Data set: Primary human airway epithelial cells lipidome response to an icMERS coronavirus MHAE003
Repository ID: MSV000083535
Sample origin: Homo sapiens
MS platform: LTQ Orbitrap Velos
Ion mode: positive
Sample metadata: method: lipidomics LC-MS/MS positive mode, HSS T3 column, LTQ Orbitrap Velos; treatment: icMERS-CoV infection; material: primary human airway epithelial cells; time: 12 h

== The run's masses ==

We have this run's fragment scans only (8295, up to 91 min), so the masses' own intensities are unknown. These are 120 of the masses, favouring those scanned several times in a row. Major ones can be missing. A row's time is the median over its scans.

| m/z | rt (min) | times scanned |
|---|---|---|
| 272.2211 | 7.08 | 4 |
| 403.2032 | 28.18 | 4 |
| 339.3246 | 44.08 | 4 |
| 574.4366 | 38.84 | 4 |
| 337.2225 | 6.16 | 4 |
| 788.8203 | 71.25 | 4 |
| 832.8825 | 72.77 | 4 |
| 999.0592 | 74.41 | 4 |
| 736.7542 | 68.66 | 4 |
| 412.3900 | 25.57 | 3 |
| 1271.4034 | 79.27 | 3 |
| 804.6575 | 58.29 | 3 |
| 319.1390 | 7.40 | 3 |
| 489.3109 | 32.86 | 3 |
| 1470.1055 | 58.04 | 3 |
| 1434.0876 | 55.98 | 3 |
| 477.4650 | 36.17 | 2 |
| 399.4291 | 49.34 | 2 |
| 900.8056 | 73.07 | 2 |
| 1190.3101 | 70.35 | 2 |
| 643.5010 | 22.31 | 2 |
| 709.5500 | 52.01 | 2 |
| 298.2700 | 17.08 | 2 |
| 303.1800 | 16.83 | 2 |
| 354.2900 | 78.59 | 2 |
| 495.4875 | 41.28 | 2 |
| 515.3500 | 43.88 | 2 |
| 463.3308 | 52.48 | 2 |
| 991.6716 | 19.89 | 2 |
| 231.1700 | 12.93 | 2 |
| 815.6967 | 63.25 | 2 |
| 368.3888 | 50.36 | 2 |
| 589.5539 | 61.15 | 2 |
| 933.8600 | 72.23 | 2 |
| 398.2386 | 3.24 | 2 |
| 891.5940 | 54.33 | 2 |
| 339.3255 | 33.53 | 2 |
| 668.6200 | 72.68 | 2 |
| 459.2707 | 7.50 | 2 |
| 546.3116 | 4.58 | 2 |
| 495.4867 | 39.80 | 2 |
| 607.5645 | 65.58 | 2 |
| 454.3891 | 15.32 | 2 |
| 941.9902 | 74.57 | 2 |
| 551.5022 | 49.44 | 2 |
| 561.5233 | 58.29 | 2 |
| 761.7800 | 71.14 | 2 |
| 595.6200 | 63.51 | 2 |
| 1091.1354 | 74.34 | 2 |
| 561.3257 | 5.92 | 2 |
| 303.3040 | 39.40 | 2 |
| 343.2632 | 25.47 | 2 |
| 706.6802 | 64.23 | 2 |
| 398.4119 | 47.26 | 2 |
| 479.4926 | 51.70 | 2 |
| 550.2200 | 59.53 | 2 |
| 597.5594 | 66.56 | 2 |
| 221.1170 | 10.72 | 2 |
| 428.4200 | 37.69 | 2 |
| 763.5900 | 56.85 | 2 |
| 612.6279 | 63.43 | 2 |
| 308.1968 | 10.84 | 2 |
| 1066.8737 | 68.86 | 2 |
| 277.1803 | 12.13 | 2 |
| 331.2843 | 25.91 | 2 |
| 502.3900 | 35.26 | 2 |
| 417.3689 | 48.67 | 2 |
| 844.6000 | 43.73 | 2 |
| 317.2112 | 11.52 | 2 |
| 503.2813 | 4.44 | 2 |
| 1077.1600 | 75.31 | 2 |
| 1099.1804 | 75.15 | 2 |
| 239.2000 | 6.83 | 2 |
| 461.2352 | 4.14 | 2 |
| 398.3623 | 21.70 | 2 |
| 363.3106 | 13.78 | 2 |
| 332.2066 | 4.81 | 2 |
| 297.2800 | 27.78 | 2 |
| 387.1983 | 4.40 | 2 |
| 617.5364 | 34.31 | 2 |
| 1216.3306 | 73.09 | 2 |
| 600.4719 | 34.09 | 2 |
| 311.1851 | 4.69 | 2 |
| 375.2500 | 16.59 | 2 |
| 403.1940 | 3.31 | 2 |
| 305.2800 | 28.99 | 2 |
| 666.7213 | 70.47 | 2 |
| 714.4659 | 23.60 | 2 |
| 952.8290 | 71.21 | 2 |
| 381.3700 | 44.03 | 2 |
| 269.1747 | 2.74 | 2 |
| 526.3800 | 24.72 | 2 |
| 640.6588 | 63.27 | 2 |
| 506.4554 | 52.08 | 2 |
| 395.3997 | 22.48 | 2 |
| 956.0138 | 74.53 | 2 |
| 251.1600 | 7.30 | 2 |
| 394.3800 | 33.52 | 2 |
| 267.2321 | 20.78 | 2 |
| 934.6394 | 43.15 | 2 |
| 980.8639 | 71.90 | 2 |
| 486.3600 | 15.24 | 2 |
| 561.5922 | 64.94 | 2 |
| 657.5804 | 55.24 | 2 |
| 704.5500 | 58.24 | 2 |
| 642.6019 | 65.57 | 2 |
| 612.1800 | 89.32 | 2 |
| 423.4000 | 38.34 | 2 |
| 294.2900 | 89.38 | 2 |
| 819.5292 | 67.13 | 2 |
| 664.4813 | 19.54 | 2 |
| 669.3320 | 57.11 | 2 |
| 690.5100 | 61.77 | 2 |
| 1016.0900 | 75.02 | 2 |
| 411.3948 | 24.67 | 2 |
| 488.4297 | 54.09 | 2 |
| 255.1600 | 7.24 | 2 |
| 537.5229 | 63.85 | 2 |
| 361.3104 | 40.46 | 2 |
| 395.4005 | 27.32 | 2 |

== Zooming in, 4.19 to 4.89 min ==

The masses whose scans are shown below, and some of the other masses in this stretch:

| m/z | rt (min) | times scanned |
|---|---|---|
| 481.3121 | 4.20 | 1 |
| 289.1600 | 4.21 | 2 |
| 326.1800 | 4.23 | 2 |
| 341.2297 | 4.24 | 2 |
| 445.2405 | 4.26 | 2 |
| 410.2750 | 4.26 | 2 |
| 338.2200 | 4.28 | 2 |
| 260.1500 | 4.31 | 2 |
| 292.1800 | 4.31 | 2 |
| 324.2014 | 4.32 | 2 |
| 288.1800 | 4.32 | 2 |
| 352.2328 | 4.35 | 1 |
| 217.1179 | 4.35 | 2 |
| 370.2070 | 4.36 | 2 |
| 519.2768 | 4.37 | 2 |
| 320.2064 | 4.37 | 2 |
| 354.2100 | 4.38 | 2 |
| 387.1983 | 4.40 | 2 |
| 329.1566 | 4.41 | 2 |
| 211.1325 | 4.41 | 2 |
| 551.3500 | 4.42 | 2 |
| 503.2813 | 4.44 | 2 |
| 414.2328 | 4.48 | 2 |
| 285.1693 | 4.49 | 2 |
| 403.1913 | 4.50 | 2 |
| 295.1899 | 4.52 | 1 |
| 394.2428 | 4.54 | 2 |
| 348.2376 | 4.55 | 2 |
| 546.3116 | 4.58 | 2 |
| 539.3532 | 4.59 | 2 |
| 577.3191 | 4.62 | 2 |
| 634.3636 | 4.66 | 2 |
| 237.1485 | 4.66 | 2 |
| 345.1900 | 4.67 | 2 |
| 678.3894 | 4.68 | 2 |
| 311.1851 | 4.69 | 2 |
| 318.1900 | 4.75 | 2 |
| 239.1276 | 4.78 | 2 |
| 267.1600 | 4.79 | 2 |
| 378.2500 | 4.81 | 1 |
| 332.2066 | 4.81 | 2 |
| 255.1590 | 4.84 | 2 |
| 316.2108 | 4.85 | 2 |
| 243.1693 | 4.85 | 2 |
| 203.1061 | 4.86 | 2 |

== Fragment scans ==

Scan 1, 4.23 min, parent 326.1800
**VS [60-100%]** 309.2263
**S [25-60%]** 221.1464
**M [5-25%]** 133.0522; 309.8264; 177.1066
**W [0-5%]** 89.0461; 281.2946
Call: Composition C13H28NO8+; not identified further. A better scan would help confirm this. Some main peaks are unassigned, so the spectrum may be mixed.

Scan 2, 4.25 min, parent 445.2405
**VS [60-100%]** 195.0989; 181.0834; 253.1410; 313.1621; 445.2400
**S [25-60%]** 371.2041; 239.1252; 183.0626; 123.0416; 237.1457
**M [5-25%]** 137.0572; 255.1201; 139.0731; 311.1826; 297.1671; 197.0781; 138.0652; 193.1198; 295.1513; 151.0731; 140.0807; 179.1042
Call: Best ion formula, uncertain: C20H38NaO9+. Confidence 0.69.
Assigned peaks:
  445.2400 C20H38NaO9+ precursor
  371.2041 C17H32NaO7+ (C3H6O2 lost)
  313.1621 C14H26NaO6+ (C6H12O3 lost)
  311.1826 C15H28NaO5+ (C5H10O4 lost)
  297.1671 C14H26NaO5+ (C6H12O4 lost)
  295.1513 C14H24NaO5+ (C6H14O4 lost)
  255.1201 C11H20NaO5+ (C9H18O4 lost)
  253.1410 C12H22NaO4+ (C8H16O5 lost)
  239.1252 C11H20NaO4+
  237.1457 C12H22NaO3+
  197.0781 C8H14NaO4+
  195.0989 C9H16NaO3+
  193.1198 C10H18NaO2+
  183.0626 C7H12NaO4+
  181.0834 C8H14NaO3+
  179.1042 C9H16NaO2+
  151.0731 C7H12NaO2+
  139.0731 C6H12NaO2+
  137.0572 C6H10NaO2+
  123.0416 C5H8NaO2+

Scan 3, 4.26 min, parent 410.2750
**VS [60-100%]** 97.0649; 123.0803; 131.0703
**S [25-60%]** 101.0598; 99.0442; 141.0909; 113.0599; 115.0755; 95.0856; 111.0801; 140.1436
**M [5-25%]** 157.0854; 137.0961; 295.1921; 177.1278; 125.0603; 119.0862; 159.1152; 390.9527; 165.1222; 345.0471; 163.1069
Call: Composition C19H40NO8+; not identified further. Confidence 0.90.
Assigned peaks:
  295.1921 C17H27O4+
  177.1278 C12H17O+
  157.0854 C8H13O3+
  141.0909 C8H13O2+
  137.0961 C9H13O+
  131.0703 C6H11O3+
  125.0603 C7H9O2+
  123.0803 C8H11O+
  119.0862 C9H11+
  115.0755 C6H11O2+
  113.0599 C6H9O2+
  111.0801 C7H11O+
  101.0598 C5H9O2+
  99.0442 C5H7O2+
  97.0649 C6H9O+
  95.0856 C7H11+

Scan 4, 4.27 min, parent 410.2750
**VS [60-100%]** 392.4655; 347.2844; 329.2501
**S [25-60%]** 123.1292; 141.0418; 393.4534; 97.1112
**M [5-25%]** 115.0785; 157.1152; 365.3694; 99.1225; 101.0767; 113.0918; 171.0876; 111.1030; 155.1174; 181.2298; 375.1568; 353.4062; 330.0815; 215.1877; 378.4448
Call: Best ion formula, uncertain: C19H40NO8+. A better scan would help confirm this. Some main peaks are unassigned, so the spectrum may be mixed.

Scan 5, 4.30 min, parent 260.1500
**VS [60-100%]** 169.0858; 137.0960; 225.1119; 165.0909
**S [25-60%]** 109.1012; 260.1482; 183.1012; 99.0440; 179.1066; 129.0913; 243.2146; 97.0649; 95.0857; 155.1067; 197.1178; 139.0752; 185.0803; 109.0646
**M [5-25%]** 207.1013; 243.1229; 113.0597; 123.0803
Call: C12H22NO5+; most likely C12H18O5 as [M+NH4]+. No structure assigned. Confidence 0.93.
Assigned peaks:
  260.1482 C12H22NO5+ precursor
  243.1229 C12H19O5+ (NH3 lost)
  225.1119 C12H17O4+ (H2O + NH3 lost)
  207.1013 C12H15O3+ (2 H2O + NH3 lost)
  197.1178 C11H17O3+ (CH5NO2 lost)
  185.0803 C9H13O4+ (C3H9NO lost)
  183.1012 C10H15O3+ (C2H7NO2 lost)
  179.1066 C11H15O2+
  169.0858 C9H13O3+ (C3H9NO2 lost)
  165.0909 C10H13O2+
  155.1067 C9H15O2+ (C3H7NO3 lost)
  139.0752 C8H11O2+ (C4H11NO3 lost)
  137.0960 C9H13O+ (C3H9NO4 lost)
  129.0913 C7H13O2+ (C5H9NO3 lost)
  123.0803 C8H11O+ (C4H11NO4 lost)
  113.0597 C6H9O2+ (C6H13NO3 lost)
  109.1012 C8H13+ (C4H9NO5 lost)
  109.0646 C7H9O+ (C5H13NO4 lost)
  99.0440 C5H7O2+ (C7H15NO3 lost)
  97.0649 C6H9O+ (C6H13NO4 lost)
  95.0857 C7H11+ (C5H11NO5 lost)

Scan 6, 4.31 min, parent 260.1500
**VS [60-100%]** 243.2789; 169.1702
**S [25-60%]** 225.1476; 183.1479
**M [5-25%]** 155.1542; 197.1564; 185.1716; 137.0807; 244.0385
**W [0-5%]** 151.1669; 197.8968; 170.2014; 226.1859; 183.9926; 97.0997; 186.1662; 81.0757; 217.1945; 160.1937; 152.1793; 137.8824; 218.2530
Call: Composition C12H22NO5+; not identified further. A better scan would help confirm this. Some main peaks are unassigned, so the spectrum may be mixed.

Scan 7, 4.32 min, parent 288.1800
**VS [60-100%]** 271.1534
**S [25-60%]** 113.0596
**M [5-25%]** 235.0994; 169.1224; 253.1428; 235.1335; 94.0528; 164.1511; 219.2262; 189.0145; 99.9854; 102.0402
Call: Composition C14H26NO5+; not identified further. Confidence 0.97.
Assigned peaks:
  271.1534 C14H23O5+ (NH3 lost)
  253.1428 C14H21O4+ (H2O + NH3 lost)
  235.1335 C14H19O3+ (2 H2O + NH3 lost)
  169.1224 C10H17O2+ (C4H9NO3 lost)
  113.0596 C6H9O2+ (C8H17NO3 lost)

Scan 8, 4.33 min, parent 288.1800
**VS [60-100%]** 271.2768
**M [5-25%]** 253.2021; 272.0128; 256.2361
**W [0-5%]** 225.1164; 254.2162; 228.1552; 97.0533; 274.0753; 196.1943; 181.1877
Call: Composition C14H26NO5+; not identified further. A better scan would help confirm this. Some main peaks are unassigned, so the spectrum may be mixed.

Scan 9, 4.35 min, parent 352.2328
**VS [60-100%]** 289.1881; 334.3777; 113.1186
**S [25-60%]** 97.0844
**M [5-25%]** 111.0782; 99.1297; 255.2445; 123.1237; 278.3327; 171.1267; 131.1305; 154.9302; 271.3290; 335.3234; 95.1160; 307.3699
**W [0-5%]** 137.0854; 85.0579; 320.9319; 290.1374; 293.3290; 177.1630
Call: Composition C16H34NO7+; not identified further. A better scan would help confirm this. Some main peaks are unassigned, so the spectrum may be mixed.

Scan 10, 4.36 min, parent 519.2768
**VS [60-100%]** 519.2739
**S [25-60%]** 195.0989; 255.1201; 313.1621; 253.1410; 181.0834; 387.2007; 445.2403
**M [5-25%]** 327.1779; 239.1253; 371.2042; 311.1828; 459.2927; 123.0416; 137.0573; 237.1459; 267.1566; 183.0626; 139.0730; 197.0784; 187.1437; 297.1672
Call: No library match. Tentative formulas, best first: C23H44NaO11+, score 0.17.

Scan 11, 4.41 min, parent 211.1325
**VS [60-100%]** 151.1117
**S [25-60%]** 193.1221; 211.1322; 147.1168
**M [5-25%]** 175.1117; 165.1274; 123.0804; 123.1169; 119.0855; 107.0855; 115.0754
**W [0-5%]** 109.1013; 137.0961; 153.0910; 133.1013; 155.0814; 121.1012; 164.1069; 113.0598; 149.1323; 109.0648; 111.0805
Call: C12H19O3+; most likely C12H18O3 as [M+H]+. No structure assigned. Confidence 0.84.
Assigned peaks:
  211.1322 C12H19O3+ precursor
  193.1221 C12H17O2+ (H2O lost)
  175.1117 C12H15O+ (2 H2O lost)
  165.1274 C11H17O+ (CH2O2 lost)
  153.0910 C9H13O2+ (C3H6O lost)
  151.1117 C10H15O+ (C2H4O2 lost)
  147.1168 C11H15+ (CH2O2 + H2O lost)
  137.0961 C9H13O+ (C3H6O2 lost)
  123.1169 C9H15+ (C3H4O3 lost)
  123.0804 C8H11O+ (C4H8O2 lost)
  119.0855 C9H11+ (C3H8O3 lost)
  115.0754 C6H11O2+ (C6H8O lost)
  109.1013 C8H13+ (C4H6O3 lost)
  107.0855 C8H11+ (C4H8O3 lost)

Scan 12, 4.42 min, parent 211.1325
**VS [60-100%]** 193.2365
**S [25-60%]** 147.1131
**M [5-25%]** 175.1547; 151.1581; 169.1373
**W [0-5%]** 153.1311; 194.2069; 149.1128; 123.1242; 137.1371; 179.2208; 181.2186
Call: Composition C12H19O3+; not identified further. A better scan would help confirm this. Some main peaks are unassigned, so the spectrum may be mixed.

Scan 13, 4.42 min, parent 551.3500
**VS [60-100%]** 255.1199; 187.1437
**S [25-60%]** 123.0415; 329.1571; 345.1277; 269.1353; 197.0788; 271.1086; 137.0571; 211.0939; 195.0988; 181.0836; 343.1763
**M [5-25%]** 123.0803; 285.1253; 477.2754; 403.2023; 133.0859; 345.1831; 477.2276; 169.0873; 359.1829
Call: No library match. Formula: undetermined.

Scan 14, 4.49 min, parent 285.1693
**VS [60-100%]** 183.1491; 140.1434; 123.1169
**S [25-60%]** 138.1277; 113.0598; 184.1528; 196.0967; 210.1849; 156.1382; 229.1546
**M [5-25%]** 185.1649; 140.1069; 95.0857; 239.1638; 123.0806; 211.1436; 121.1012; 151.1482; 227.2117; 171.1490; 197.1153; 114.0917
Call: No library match. Formula: undetermined. Neutral losses: CH2O2 to 239.1638, C6H10O5 to 123.1169. Low-mass fragments fit 151.1482 C11H19+, 140.1434 C9H18N+, 138.1277 C9H16N+, 123.1169 C9H15+, 121.1012 C9H13+, 114.0917 C6H12NO+, 95.0857 C7H11+.

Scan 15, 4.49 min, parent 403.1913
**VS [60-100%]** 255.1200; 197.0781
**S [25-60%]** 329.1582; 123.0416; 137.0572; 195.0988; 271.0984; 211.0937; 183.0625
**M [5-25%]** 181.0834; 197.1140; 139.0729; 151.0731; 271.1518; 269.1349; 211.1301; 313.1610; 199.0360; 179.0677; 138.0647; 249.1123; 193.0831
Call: C17H32NaO9+; most likely C17H32O9 as [M+Na]+. No structure assigned. Confidence 0.76.
Assigned peaks:
  313.1610 C14H26NaO6+ (C3H6O3 lost)
  271.1518 C12H24NaO5+ (C5H8O4 lost)
  269.1349 C12H22NaO5+ (C5H10O4 lost)
  255.1200 C11H20NaO5+ (C6H12O4 lost)
  249.1123 C14H17O4+
  211.1301 C10H20NaO3+ (C7H12O6 lost)
  211.0937 C9H16NaO4+ (C8H16O5 lost)
  197.1140 C9H18NaO3+
  197.0781 C8H14NaO4+
  195.0988 C9H16NaO3+
  193.0831 C9H14NaO3+
  183.0625 C7H12NaO4+
  181.0834 C8H14NaO3+
  179.0677 C8H12NaO3+
  151.0731 C7H12NaO2+
  139.0729 C6H12NaO2+
  137.0572 C6H10NaO2+
  123.0416 C5H8NaO2+

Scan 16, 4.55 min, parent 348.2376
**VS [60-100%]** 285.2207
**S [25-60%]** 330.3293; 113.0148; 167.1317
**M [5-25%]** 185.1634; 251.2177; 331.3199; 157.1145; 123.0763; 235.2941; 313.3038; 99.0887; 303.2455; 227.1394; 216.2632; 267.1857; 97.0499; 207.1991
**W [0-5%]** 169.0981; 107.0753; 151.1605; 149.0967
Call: Best ion formula, uncertain: C17H34NO6+. A better scan would help confirm this. Some main peaks are unassigned, so the spectrum may be mixed.

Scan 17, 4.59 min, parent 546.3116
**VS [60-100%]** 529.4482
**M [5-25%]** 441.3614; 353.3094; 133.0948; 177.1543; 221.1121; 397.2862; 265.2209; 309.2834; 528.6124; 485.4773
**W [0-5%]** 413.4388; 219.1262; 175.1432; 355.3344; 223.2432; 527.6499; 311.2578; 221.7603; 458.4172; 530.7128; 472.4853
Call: Best ion formula, uncertain: C23H48NO13+. A better scan would help confirm this. Some main peaks are unassigned, so the spectrum may be mixed.

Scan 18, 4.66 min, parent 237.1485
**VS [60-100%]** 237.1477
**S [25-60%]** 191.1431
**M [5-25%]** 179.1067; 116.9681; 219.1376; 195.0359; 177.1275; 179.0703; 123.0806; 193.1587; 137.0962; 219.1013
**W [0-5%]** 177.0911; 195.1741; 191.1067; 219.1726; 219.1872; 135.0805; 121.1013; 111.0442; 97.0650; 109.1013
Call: C14H21O3+; most likely C14H20O3 as [M+H]+. No structure assigned. Confidence 0.92.
Assigned peaks:
  237.1477 C14H21O3+ precursor
  219.1376 C14H19O2+ (H2O lost)
  193.1587 C13H21O+ (CO2 lost)
  191.1431 C13H19O+ (CH2O2 lost)
  191.1067 C12H15O2+ (C2H6O lost)
  179.1067 C11H15O2+ (C3H6O lost)
  179.0703 C10H11O3+ (C4H10 lost)
  177.1275 C12H17O+ (C2H4O2 lost)
  177.0911 C11H13O2+ (C3H8O lost)
  137.0962 C9H13O+ (C5H8O2 lost)
  135.0805 C9H11O+ (C5H10O2 lost)
  123.0806 C8H11O+ (C6H10O2 lost)
  121.1013 C9H13+ (C5H8O3 lost)
  111.0442 C6H7O2+ (C8H14O lost)
  109.1013 C8H13+ (C6H8O3 lost)
  97.0650 C6H9O+ (C8H12O2 lost)

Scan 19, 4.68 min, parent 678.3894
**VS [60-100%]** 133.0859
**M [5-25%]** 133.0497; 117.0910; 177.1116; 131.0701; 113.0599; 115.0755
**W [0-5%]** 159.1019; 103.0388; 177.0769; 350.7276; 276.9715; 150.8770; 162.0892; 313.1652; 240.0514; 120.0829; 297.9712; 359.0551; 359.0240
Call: C29H60NO16+; most likely C29H56O16 as [M+NH4]+. No structure assigned. Confidence 0.92.
Assigned peaks:
  177.1116 C8H17O4+
  133.0859 C6H13O3+
  133.0497 C5H9O4+
  131.0701 C6H11O3+
  117.0910 C6H13O2+
  115.0755 C6H11O2+
  113.0599 C6H9O2+
Ranked candidates for C29H56O16 [M+NH4]+:
  7% C=COCCOCCOCCOCCOCCOCCOCCOCCOCCOCCOCCOCCOCCOC(=O)O (in silico)
  5% CC(C)(C)OC(=O)COCCOCCOCCOCCOCCOCCOCCOCCOCCOCCOCCOC(=O)O (in silico)
  88% none of these

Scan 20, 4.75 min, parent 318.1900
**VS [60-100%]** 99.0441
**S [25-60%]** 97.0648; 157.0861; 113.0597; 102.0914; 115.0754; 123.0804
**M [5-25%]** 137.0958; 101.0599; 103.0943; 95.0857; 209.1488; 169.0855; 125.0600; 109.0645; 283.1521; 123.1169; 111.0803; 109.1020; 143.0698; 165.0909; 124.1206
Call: Composition C15H28NO6+; not identified further. Confidence 0.99.
Assigned peaks:
  169.0855 C9H13O3+ (C6H15NO3 lost)
  165.0909 C10H13O2+
  157.0861 C8H13O3+ (C7H15NO3 lost)
  143.0698 C7H11O3+ (C8H17NO3 lost)
  137.0958 C9H13O+ (C6H15NO5 lost)
  125.0600 C7H9O2+ (C8H19NO4 lost)
  123.1169 C9H15+ (C6H13NO6 lost)
  123.0804 C8H11O+ (C7H17NO5 lost)
  115.0754 C6H11O2+
  113.0597 C6H9O2+
  111.0803 C7H11O+
  109.1020 C8H13+
  109.0645 C7H9O+
  101.0599 C5H9O2+
  99.0441 C5H7O2+
  97.0648 C6H9O+
  95.0857 C7H11+

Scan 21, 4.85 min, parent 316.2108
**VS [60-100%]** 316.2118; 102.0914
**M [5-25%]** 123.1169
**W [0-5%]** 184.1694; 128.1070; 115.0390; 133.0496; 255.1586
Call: C16H30NO5+; most likely C16H29NO5 as [M+H]+. No structure assigned. Confidence 0.91. Class: Fatty Acyls.
Assigned peaks:
  316.2118 C16H30NO5+ precursor
  123.1169 C9H15+ (C7H15NO5 lost)
  102.0914 C5H12NO+
Ranked candidates for C16H29NO5 [M+H]+:
  11% COC(=O)CCC(=O)OCCN1C(C)(C)CC(O)CC1(C)C
  3% CC1(C)CC(OC(=O)CCCC(=O)O)CC(C)(C)N1CCO (in silico)
  3% COC(=O)CCC(=O)OC1CC(C)(C)N(CCO)C(C)(C)C1 (in silico)
  83% none of these

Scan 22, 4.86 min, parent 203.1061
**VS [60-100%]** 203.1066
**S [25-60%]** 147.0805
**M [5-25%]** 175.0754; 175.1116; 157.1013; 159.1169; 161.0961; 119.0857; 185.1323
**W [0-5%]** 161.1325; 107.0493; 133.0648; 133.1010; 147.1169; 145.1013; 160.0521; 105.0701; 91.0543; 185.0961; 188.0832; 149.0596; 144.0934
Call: Composition C13H15O2+; not identified further. Confidence 0.99.
Assigned peaks:
  203.1066 C13H15O2+ precursor
  185.0961 C13H13O+ (H2O lost)
  175.1116 C12H15O+ (CO lost)
  175.0754 C11H11O2+ (C2H4 lost)
  161.0961 C11H13O+ (C2H2O lost)
  159.1169 C12H15+ (CO2 lost)
  157.1013 C12H13+ (CH2O2 lost)
  149.0596 C9H9O2+ (C4H6 lost)
  147.1169 C11H15+ (C2O2 lost)
  147.0805 C10H11O+ (C3H4O lost)
  145.1013 C11H13+ (C2H2O2 lost)
  133.1010 C10H13+ (C3H2O2 lost)
  133.0648 C9H9O+ (C4H6O lost)
  119.0857 C9H11+ (C4H4O2 lost)
  107.0493 C7H7O+ (C6H8O lost)
  105.0701 C8H9+ (C5H6O2 lost)
  91.0543 C7H7+ (C6H8O2 lost)

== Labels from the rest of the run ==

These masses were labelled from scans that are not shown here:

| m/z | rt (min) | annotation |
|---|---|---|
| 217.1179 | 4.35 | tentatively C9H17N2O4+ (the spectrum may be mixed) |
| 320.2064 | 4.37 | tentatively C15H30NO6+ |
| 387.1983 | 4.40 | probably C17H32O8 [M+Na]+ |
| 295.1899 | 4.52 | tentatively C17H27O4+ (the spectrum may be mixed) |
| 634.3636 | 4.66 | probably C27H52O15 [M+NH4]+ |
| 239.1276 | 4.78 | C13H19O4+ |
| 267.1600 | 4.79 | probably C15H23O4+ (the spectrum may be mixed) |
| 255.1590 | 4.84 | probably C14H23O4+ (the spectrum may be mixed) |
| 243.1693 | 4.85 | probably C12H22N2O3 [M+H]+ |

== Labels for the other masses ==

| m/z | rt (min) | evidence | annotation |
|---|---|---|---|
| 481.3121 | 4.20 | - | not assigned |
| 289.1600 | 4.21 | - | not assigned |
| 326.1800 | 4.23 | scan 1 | probably C13H28NO8+ (the spectrum may be mixed) |
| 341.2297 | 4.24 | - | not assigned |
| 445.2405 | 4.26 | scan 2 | tentatively C20H38NaO9+ |
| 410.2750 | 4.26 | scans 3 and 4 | C19H40NO8+ |
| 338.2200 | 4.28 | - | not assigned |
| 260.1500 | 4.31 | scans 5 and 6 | probably C12H18O5 [M+NH4]+ |
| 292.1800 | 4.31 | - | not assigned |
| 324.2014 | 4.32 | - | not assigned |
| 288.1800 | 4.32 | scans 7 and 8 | C14H26NO5+ |
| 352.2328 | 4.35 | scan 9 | probably C16H34NO7+ (the spectrum may be mixed) |
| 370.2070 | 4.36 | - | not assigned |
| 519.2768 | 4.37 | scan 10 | not assigned |
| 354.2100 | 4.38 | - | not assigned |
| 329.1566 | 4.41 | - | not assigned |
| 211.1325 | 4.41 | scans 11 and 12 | probably C12H18O3 [M+H]+ |
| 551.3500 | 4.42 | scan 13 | not assigned |
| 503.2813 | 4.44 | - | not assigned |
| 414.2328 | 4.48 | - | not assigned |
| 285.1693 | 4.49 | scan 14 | not assigned |
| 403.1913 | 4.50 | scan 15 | probably C17H32O9 [M+Na]+ |
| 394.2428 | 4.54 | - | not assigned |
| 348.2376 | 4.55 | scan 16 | tentatively C17H34NO6+ (the spectrum may be mixed) |
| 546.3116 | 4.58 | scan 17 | tentatively C23H48NO13+ (the spectrum may be mixed) |
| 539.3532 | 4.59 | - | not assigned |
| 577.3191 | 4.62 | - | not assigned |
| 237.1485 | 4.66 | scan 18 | probably C14H20O3 [M+H]+ |
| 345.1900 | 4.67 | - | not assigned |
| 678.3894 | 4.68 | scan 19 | probably C29H56O16 [M+NH4]+ |
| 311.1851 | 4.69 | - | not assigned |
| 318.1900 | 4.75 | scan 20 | C15H28NO6+ |
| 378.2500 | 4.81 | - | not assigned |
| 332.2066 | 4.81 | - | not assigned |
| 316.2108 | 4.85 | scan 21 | probably C16H29NO5 [M+H]+ |
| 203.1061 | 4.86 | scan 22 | C13H15O2+ |